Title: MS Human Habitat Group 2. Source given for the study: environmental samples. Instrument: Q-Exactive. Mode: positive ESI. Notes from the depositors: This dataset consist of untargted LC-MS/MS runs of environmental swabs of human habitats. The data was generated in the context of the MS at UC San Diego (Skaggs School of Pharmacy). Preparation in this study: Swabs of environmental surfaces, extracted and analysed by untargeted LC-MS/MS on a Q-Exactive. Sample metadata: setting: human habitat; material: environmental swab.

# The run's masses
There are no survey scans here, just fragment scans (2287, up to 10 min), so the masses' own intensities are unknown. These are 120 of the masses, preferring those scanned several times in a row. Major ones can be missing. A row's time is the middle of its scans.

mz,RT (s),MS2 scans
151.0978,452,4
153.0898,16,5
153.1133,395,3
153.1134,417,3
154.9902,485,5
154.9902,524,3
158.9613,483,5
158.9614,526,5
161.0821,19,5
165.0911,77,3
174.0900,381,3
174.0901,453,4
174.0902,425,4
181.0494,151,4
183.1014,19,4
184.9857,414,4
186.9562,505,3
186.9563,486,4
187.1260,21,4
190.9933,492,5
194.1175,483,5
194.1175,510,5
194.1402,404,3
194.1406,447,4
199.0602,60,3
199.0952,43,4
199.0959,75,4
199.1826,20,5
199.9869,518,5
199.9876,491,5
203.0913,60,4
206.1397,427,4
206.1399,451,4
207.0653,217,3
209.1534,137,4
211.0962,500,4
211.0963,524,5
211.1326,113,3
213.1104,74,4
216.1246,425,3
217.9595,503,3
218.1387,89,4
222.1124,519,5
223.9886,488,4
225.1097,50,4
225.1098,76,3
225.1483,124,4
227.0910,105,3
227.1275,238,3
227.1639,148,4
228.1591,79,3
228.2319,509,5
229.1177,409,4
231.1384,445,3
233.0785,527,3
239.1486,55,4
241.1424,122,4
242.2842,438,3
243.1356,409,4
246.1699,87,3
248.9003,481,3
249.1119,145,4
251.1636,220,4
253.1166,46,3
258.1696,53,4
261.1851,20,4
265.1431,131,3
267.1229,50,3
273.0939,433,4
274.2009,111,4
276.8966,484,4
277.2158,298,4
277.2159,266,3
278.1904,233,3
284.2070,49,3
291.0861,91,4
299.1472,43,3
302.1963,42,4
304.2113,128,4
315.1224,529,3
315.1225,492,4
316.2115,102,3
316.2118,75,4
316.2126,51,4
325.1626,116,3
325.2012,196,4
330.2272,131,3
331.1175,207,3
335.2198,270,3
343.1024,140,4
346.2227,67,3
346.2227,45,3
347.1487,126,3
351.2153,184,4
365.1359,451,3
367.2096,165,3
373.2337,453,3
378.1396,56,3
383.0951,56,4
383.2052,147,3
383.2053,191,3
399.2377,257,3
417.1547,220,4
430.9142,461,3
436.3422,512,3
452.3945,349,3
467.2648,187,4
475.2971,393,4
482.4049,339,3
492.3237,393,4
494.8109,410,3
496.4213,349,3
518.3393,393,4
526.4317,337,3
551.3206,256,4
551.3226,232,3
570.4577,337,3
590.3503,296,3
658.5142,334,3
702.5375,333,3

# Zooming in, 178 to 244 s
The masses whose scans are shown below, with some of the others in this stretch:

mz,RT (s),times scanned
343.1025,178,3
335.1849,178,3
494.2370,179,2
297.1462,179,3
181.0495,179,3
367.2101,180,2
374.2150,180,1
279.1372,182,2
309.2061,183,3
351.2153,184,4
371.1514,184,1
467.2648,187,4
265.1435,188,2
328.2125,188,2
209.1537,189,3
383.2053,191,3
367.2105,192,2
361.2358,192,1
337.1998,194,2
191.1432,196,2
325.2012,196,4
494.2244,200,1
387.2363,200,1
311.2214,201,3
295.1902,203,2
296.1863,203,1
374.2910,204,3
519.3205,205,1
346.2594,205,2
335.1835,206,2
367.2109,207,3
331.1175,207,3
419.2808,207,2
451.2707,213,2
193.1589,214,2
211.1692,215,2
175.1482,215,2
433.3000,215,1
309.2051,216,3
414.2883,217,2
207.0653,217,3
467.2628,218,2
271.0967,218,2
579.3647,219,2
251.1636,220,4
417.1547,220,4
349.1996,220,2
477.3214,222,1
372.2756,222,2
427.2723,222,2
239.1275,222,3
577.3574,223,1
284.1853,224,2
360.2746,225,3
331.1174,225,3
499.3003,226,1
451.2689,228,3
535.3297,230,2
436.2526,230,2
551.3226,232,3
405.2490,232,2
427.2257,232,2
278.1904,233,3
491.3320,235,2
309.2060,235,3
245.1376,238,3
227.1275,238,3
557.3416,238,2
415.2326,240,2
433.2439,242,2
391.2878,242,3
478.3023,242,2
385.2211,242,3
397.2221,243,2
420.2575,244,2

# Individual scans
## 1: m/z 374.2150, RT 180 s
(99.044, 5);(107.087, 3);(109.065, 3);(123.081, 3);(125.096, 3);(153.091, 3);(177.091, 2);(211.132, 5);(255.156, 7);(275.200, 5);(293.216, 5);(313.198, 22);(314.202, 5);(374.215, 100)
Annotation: Low-mass fragments fit 109.065 C7H9O+, 99.044 C5H7O2+. Ranked ion formulas (unconfirmed): C22H32NO2S+ 0.11. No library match.

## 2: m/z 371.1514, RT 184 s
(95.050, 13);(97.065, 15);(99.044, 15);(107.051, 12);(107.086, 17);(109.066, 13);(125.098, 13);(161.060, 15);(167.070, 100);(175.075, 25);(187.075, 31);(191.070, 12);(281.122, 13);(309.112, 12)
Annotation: Low-mass fragments fit 107.086 C8H11+, 99.044 C5H7O2+, 97.065 C6H9O+, 95.050 C6H7O+. No confident formula. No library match.

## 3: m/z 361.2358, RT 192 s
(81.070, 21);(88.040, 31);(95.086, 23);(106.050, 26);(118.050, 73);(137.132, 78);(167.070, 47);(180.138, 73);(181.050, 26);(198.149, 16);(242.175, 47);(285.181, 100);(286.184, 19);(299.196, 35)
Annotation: Low-mass fragments fit 137.132 C10H17+, 118.050 C4H8NO3+, 106.050 C3H8NO3+, 95.086 C7H11+, 88.040 C3H6NO2+, 81.070 C6H9+. No confident formula. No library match.

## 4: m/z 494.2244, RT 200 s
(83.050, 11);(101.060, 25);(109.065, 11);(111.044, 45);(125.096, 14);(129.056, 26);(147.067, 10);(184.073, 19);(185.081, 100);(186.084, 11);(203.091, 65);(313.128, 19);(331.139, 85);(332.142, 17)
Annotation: Tentatively O=C(O)CCCCC(=O)OCC(COC(=O)CCCCC(=O)O)OC(=O)CCCCC(=O)O (C21H32O12, [M+NH4]+).
Structure candidates for C21H32O12 [M+NH4]+, most likely first: O=C(O)CCCCC(=O)OCC(COC(=O)CCCCC(=O)O)OC(=O)CCCCC(=O)O 66%; something else 34%
Fragment ions: 331.139 C15H23O8+; 313.128 C15H21O7+; 203.091 C9H15O5+; 185.081 C9H13O4+; 111.044 C6H7O2+; 109.065 C7H9O+; 101.060 C5H9O2+; 83.050 C5H7O+

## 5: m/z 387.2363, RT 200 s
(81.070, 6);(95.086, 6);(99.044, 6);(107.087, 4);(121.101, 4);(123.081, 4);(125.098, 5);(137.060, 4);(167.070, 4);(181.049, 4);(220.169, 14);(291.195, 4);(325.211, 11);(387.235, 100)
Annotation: Low-mass fragments fit 121.101 C9H13+, 99.044 C5H7O2+, 95.086 C7H11+, 81.070 C6H9+. No confident formula. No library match.

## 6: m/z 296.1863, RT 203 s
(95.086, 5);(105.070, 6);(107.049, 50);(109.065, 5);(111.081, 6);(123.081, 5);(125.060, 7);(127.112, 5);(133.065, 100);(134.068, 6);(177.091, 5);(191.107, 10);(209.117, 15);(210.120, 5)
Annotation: Best ion formula, uncertain: C16H26NO4+.
Fragment ions: 209.117 C12H17O3+ (loss of C4H9NO); 191.107 C12H15O2+; 177.091 C11H13O2+; 133.065 C9H9O+; 127.112 C8H15O+; 125.060 C7H9O2+; 111.081 C7H11O+; 109.065 C7H9O+; 107.049 C7H7O+; 105.070 C8H9+; 95.086 C7H11+

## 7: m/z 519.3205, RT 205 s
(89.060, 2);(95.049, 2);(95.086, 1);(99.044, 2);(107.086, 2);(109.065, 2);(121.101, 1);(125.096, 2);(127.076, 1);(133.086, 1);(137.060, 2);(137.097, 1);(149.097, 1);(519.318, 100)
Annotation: Low-mass fragments fit 149.097 C10H13O+, 133.086 C6H13O3+, 121.101 C9H13+, 109.065 C7H9O+, 107.086 C8H11+, 99.044 C5H7O2+, 95.086 C7H11+, 95.049 C6H7O+, 89.060 C4H9O2+. Often a marker: 133.086 (polyethylene glycol unit), 89.060 (polyethylene glycol unit); isomers are possible. No confident formula. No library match.

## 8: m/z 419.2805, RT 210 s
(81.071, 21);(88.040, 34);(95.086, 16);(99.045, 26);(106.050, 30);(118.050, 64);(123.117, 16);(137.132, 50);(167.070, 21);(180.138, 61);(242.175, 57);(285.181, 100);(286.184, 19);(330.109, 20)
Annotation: Best ion formula, uncertain: C25H39O5+. This spectrum alone may not be enough to confirm it. Much of the strong signal is not assigned to this ion.

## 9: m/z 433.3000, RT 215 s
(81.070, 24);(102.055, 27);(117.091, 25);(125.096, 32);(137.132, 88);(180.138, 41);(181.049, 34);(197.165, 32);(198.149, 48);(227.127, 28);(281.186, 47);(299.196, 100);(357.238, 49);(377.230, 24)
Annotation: Low-mass fragments fit 137.132 C10H17+, 117.091 C6H13O2+, 102.055 C4H8NO2+, 81.070 C6H9+. No confident formula. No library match.

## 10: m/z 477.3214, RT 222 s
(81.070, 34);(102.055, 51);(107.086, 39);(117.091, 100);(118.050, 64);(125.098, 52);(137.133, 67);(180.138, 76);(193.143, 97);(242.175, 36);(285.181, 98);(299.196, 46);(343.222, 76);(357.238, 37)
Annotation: Low-mass fragments fit 137.133 C10H17+, 118.050 C4H8NO3+, 117.091 C6H13O2+, 107.086 C8H11+, 102.055 C4H8NO2+, 81.070 C6H9+. No confident formula. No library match.

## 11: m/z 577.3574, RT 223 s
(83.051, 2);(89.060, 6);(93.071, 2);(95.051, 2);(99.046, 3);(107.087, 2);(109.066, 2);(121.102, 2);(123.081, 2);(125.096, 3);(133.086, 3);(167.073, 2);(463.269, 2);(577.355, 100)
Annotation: Best ion formula, uncertain: C40H46N2Na+. This ion alone may not settle the call.

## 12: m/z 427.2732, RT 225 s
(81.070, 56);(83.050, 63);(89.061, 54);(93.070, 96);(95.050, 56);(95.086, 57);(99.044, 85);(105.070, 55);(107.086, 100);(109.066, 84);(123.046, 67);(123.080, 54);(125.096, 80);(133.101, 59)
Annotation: Low-mass fragments fit 133.101 C10H13+, 107.086 C8H11+, 105.070 C8H9+, 99.044 C5H7O2+, 95.086 C7H11+, 95.050 C6H7O+, 93.070 C7H9+, 83.050 C5H7O+, 81.070 C6H9+. No confident formula. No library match.

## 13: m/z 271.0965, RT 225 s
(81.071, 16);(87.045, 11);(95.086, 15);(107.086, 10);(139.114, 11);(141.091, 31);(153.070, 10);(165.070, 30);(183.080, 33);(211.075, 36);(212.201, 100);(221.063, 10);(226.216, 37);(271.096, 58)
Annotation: Likely formula C16H14O4 ([M+H]+, ion C16H15O4+).

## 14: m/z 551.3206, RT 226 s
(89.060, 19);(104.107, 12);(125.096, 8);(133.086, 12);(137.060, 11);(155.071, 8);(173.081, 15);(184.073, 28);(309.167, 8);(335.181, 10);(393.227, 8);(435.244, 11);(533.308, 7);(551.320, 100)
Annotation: Low-mass fragments fit 155.071 C8H11O3+, 133.086 C6H13O3+, 104.107 C5H14NO+, 89.060 C4H9O2+. Often a marker: 133.086 (polyethylene glycol unit), 104.107 (choline), 89.060 (polyethylene glycol unit); isomers are possible. No confident formula. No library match.

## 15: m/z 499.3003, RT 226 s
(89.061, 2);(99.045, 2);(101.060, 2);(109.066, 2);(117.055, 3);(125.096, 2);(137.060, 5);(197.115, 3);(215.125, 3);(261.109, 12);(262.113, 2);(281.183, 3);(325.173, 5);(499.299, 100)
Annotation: Low-mass fragments fit 117.055 C5H9O3+, 101.060 C5H9O2+, 99.045 C5H7O2+. No confident formula. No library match.

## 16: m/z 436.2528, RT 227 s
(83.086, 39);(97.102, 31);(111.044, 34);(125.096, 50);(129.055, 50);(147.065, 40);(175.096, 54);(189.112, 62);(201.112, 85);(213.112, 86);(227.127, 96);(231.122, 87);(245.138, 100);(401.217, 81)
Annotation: Best ion formula, uncertain: C20H38NO9+.
Fragment ions: 401.217 C20H33O8+ (loss of H2O + NH3); 245.138 C12H21O5+; 231.122 C11H19O5+; 227.127 C12H19O4+; 213.112 C11H17O4+; 201.112 C10H17O4+; 189.112 C9H17O4+; 175.096 C8H15O4+; 147.065 C6H11O4+; 129.055 C6H9O3+; 111.044 C6H7O2+; 97.102 C7H13+; 83.086 C6H11+

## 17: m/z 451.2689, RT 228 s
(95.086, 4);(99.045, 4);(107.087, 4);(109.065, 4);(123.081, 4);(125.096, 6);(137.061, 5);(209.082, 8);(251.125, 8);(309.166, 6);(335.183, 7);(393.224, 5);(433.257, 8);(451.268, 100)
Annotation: Low-mass fragments fit 109.065 C7H9O+, 99.045 C5H7O2+, 95.086 C7H11+. No confident formula. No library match.

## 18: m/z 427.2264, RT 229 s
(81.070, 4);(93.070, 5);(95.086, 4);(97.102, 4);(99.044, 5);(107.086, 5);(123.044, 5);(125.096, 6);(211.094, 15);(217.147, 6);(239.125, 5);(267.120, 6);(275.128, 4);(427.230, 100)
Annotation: Low-mass fragments fit 123.044 C7H7O2+, 107.086 C8H11+, 99.044 C5H7O2+, 97.102 C7H13+, 95.086 C7H11+, 93.070 C7H9+, 81.070 C6H9+. No confident formula. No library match.

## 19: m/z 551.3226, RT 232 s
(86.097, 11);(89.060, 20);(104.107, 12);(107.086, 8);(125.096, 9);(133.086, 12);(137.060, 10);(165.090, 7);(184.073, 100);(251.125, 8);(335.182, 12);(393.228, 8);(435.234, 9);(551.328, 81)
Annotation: Low-mass fragments fit 133.086 C6H13O3+, 107.086 C8H11+, 104.107 C5H14NO+, 89.060 C4H9O2+, 86.097 C5H12N+. Often a marker: 89.060 (polyethylene glycol unit); isomers are possible. No confident formula. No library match.

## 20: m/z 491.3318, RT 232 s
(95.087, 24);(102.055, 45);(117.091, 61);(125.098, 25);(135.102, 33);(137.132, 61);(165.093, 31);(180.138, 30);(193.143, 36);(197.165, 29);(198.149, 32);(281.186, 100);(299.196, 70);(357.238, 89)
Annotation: Low-mass fragments fit 137.132 C10H17+, 135.102 C6H15O3+, 117.091 C6H13O2+, 102.055 C4H8NO2+. No confident formula. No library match.

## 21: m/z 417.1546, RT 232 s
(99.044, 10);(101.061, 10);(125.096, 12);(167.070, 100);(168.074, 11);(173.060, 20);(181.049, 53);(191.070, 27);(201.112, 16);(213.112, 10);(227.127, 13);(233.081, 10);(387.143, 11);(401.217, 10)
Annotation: Likely formula C22H24O8 ([M+H]+, ion C22H25O8+).
Structure candidates, most likely first: COc1cc(C2OCC3C(c4cc(OC)c5c(c4)OCO5)OCC23)cc(OC)c1O as [M+H]+ 7%; COc1cc(C2OCC3C(c4cc(OC)c(O)c(OC)c4)OCC23)cc(C=O)c1O as [M+H]+ 4%; Ciwujiatone, COc1cc(C(=O)C2COC(c3cc(OC)c(O)c(OC)c3)C2CO)cc(OC)c1O as [M+H-H2O]+ 4%; 1-Acetoxypinoresinol, COc1cc(C2OCC3(OC(C)=O)C(c4ccc(O)c(OC)c4)OCC23)ccc1O as [M+H]+ 4%; something else 81%
Fragment ions: 387.143 C21H23O7+ (loss of CH2O); 233.081 C13H13O4+; 227.127 C12H19O4+; 213.112 C11H17O4+; 201.112 C10H17O4+; 191.070 C11H11O3+; 181.049 C9H9O4+; 173.060 C11H9O2+; 167.070 C9H11O3+; 99.044 C5H7O2+

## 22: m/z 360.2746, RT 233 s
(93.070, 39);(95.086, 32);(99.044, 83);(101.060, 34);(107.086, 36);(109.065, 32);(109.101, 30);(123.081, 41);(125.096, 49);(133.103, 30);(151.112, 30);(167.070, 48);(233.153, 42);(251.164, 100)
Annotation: Best ion formula, uncertain: C19H38NO5+. This spectrum alone may not be enough to confirm it.
Fragment ions: 167.070 C9H11O3+; 151.112 C10H15O+; 109.101 C8H13+; 109.065 C7H9O+; 107.086 C8H11+; 101.060 C5H9O2+; 99.044 C5H7O2+; 95.086 C7H11+; 93.070 C7H9+

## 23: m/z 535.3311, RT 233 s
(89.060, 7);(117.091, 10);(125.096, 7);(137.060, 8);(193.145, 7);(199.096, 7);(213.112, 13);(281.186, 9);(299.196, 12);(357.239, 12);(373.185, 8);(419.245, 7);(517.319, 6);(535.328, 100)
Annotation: Low-mass fragments fit 117.091 C6H13O2+, 89.060 C4H9O2+. Often a marker: 89.060 (polyethylene glycol unit); isomers are possible. No confident formula. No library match.

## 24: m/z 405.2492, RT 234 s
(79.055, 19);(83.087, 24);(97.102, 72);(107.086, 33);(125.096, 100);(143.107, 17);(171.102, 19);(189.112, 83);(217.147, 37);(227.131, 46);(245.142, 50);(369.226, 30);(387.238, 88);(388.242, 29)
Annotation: Best ion formula, uncertain: C20H37O8+.
Fragment ions: 387.238 C20H35O7+ (loss of H2O); 369.226 C20H33O6+ (loss of 2 H2O); 189.112 C9H17O4+; 171.102 C9H15O3+; 143.107 C8H15O2+; 107.086 C8H11+; 97.102 C7H13+; 79.055 C6H7+

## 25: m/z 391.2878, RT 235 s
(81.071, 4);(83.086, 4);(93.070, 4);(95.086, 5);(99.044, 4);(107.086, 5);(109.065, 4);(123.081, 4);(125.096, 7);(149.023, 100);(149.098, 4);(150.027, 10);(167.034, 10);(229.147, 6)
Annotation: Low-mass fragments fit 95.086 C7H11+. Ranked ion formulas (unconfirmed): C21H43O4S+ 0.28. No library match.

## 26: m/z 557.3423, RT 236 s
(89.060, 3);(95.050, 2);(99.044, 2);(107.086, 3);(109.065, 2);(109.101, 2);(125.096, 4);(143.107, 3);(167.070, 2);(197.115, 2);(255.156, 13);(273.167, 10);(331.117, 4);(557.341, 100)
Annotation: Low-mass fragments fit 109.101 C8H13+, 109.065 C7H9O+, 107.086 C8H11+, 99.044 C5H7O2+, 95.050 C6H7O+, 89.060 C4H9O2+. Often a marker: 89.060 (polyethylene glycol unit); isomers are possible. No confident formula. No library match.

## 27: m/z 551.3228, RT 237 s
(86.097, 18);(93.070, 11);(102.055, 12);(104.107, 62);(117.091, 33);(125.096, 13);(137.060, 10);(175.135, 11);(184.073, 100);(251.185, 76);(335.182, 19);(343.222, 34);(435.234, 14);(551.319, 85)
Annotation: Low-mass fragments fit 117.091 C6H13O2+, 104.107 C5H14NO+, 102.055 C4H8NO2+, 93.070 C7H9+, 86.097 C5H12N+. Often a marker: 104.107 (choline); isomers are possible. No confident formula. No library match.

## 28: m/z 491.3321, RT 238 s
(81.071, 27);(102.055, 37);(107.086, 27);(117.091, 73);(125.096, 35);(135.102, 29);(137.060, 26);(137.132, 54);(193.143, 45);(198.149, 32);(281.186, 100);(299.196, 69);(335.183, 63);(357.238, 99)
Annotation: Low-mass fragments fit 137.132 C10H17+, 135.102 C6H15O3+, 117.091 C6H13O2+, 107.086 C8H11+, 102.055 C4H8NO2+, 81.071 C6H9+. Ranked ion formulas (unconfirmed): C24H47N2O8+ 0.20. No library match.

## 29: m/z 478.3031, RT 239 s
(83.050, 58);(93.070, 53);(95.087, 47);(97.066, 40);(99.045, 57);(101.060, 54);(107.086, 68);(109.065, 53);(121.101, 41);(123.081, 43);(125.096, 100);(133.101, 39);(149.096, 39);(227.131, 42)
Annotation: Best ion formula, uncertain: C23H44NO9+.
Fragment ions: 227.131 C15H17NO+•; 149.096 C10H13O+; 133.101 C10H13+; 121.101 C9H13+; 109.065 C7H9O+; 107.086 C8H11+; 101.060 C5H9O2+; 99.045 C5H7O2+; 93.070 C7H9+; 83.050 C5H7O+

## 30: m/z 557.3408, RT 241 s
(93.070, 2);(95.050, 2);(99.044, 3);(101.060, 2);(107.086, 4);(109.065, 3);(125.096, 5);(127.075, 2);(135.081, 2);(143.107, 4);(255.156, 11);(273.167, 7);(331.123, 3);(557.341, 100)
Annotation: Low-mass fragments fit 127.075 C7H11O2+, 109.065 C7H9O+, 107.086 C8H11+, 101.060 C5H9O2+, 99.044 C5H7O2+, 95.050 C6H7O+, 93.070 C7H9+. No confident formula. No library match.

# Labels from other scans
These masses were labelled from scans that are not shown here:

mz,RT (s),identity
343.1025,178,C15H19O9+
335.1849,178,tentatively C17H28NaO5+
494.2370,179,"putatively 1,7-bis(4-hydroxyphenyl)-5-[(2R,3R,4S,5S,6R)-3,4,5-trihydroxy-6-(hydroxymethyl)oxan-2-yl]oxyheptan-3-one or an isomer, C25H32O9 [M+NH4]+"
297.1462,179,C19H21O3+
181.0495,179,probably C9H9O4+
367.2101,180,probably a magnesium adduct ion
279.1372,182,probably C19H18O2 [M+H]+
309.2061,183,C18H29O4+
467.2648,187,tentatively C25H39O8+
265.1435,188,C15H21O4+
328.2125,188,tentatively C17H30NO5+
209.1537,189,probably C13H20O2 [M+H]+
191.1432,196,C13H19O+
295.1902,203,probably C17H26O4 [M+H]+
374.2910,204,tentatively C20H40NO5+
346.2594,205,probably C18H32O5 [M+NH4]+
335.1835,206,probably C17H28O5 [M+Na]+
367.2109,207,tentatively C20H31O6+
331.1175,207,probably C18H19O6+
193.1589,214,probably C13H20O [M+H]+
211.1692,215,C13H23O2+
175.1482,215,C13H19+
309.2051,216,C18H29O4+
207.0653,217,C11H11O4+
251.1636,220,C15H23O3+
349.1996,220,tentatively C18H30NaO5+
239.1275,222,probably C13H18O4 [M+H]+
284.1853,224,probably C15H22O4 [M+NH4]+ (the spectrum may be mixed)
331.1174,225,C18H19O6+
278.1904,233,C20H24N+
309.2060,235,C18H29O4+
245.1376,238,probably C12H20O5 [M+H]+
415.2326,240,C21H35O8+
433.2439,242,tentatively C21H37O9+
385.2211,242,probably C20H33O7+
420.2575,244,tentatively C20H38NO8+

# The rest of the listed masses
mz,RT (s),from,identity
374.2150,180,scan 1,not assigned
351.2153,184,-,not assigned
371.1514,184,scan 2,not assigned
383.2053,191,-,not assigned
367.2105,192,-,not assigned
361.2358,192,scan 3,not assigned
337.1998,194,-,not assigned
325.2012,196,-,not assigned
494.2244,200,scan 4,"tentatively O=C(O)CCCCC(=O)OCC(COC(=O)CCCCC(=O)O)OC(=O)CCCCC(=O)O, C21H32O12 [M+NH4]+, usually a lab contaminant"
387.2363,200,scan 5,not assigned
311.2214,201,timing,probably [M+H-H2O]+ of the molecule that gives 346.2594 (C18H32O5)
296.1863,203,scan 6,tentatively C16H26NO4+
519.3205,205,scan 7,not assigned
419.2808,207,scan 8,tentatively C25H39O5+ (the spectrum may be mixed)
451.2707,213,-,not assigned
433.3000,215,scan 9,not assigned
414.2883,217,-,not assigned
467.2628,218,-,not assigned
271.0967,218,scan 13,probably C16H14O4 [M+H]+
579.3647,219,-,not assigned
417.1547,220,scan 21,probably C22H24O8 [M+H]+
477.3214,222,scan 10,not assigned
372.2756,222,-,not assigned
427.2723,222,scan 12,not assigned
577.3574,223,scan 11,tentatively C40H46N2Na+
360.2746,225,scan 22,tentatively C19H38NO5+
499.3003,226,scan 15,not assigned
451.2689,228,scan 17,not assigned
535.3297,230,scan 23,not assigned
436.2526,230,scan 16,tentatively C20H38NO9+
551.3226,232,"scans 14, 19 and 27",not assigned
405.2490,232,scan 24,tentatively C20H37O8+
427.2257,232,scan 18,not assigned
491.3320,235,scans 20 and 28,not assigned
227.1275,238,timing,probably [M+H-H2O]+ of the molecule that gives 245.1376 (C12H20O5)
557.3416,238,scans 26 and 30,not assigned
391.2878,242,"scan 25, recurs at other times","not assigned (perhaps background, or a peak's tail)"
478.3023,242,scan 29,tentatively C23H44NO9+
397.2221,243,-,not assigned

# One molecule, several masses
- At 205 s, 2 masses probably come from one molecule, C18H32O5: 346.2594 [M+NH4]+ and 311.2214 [M+H-H2O]+.
- At 238 s, 2 masses probably come from one molecule, C12H20O5: 245.1376 [M+H]+ and 227.1275 [M+H-H2O]+.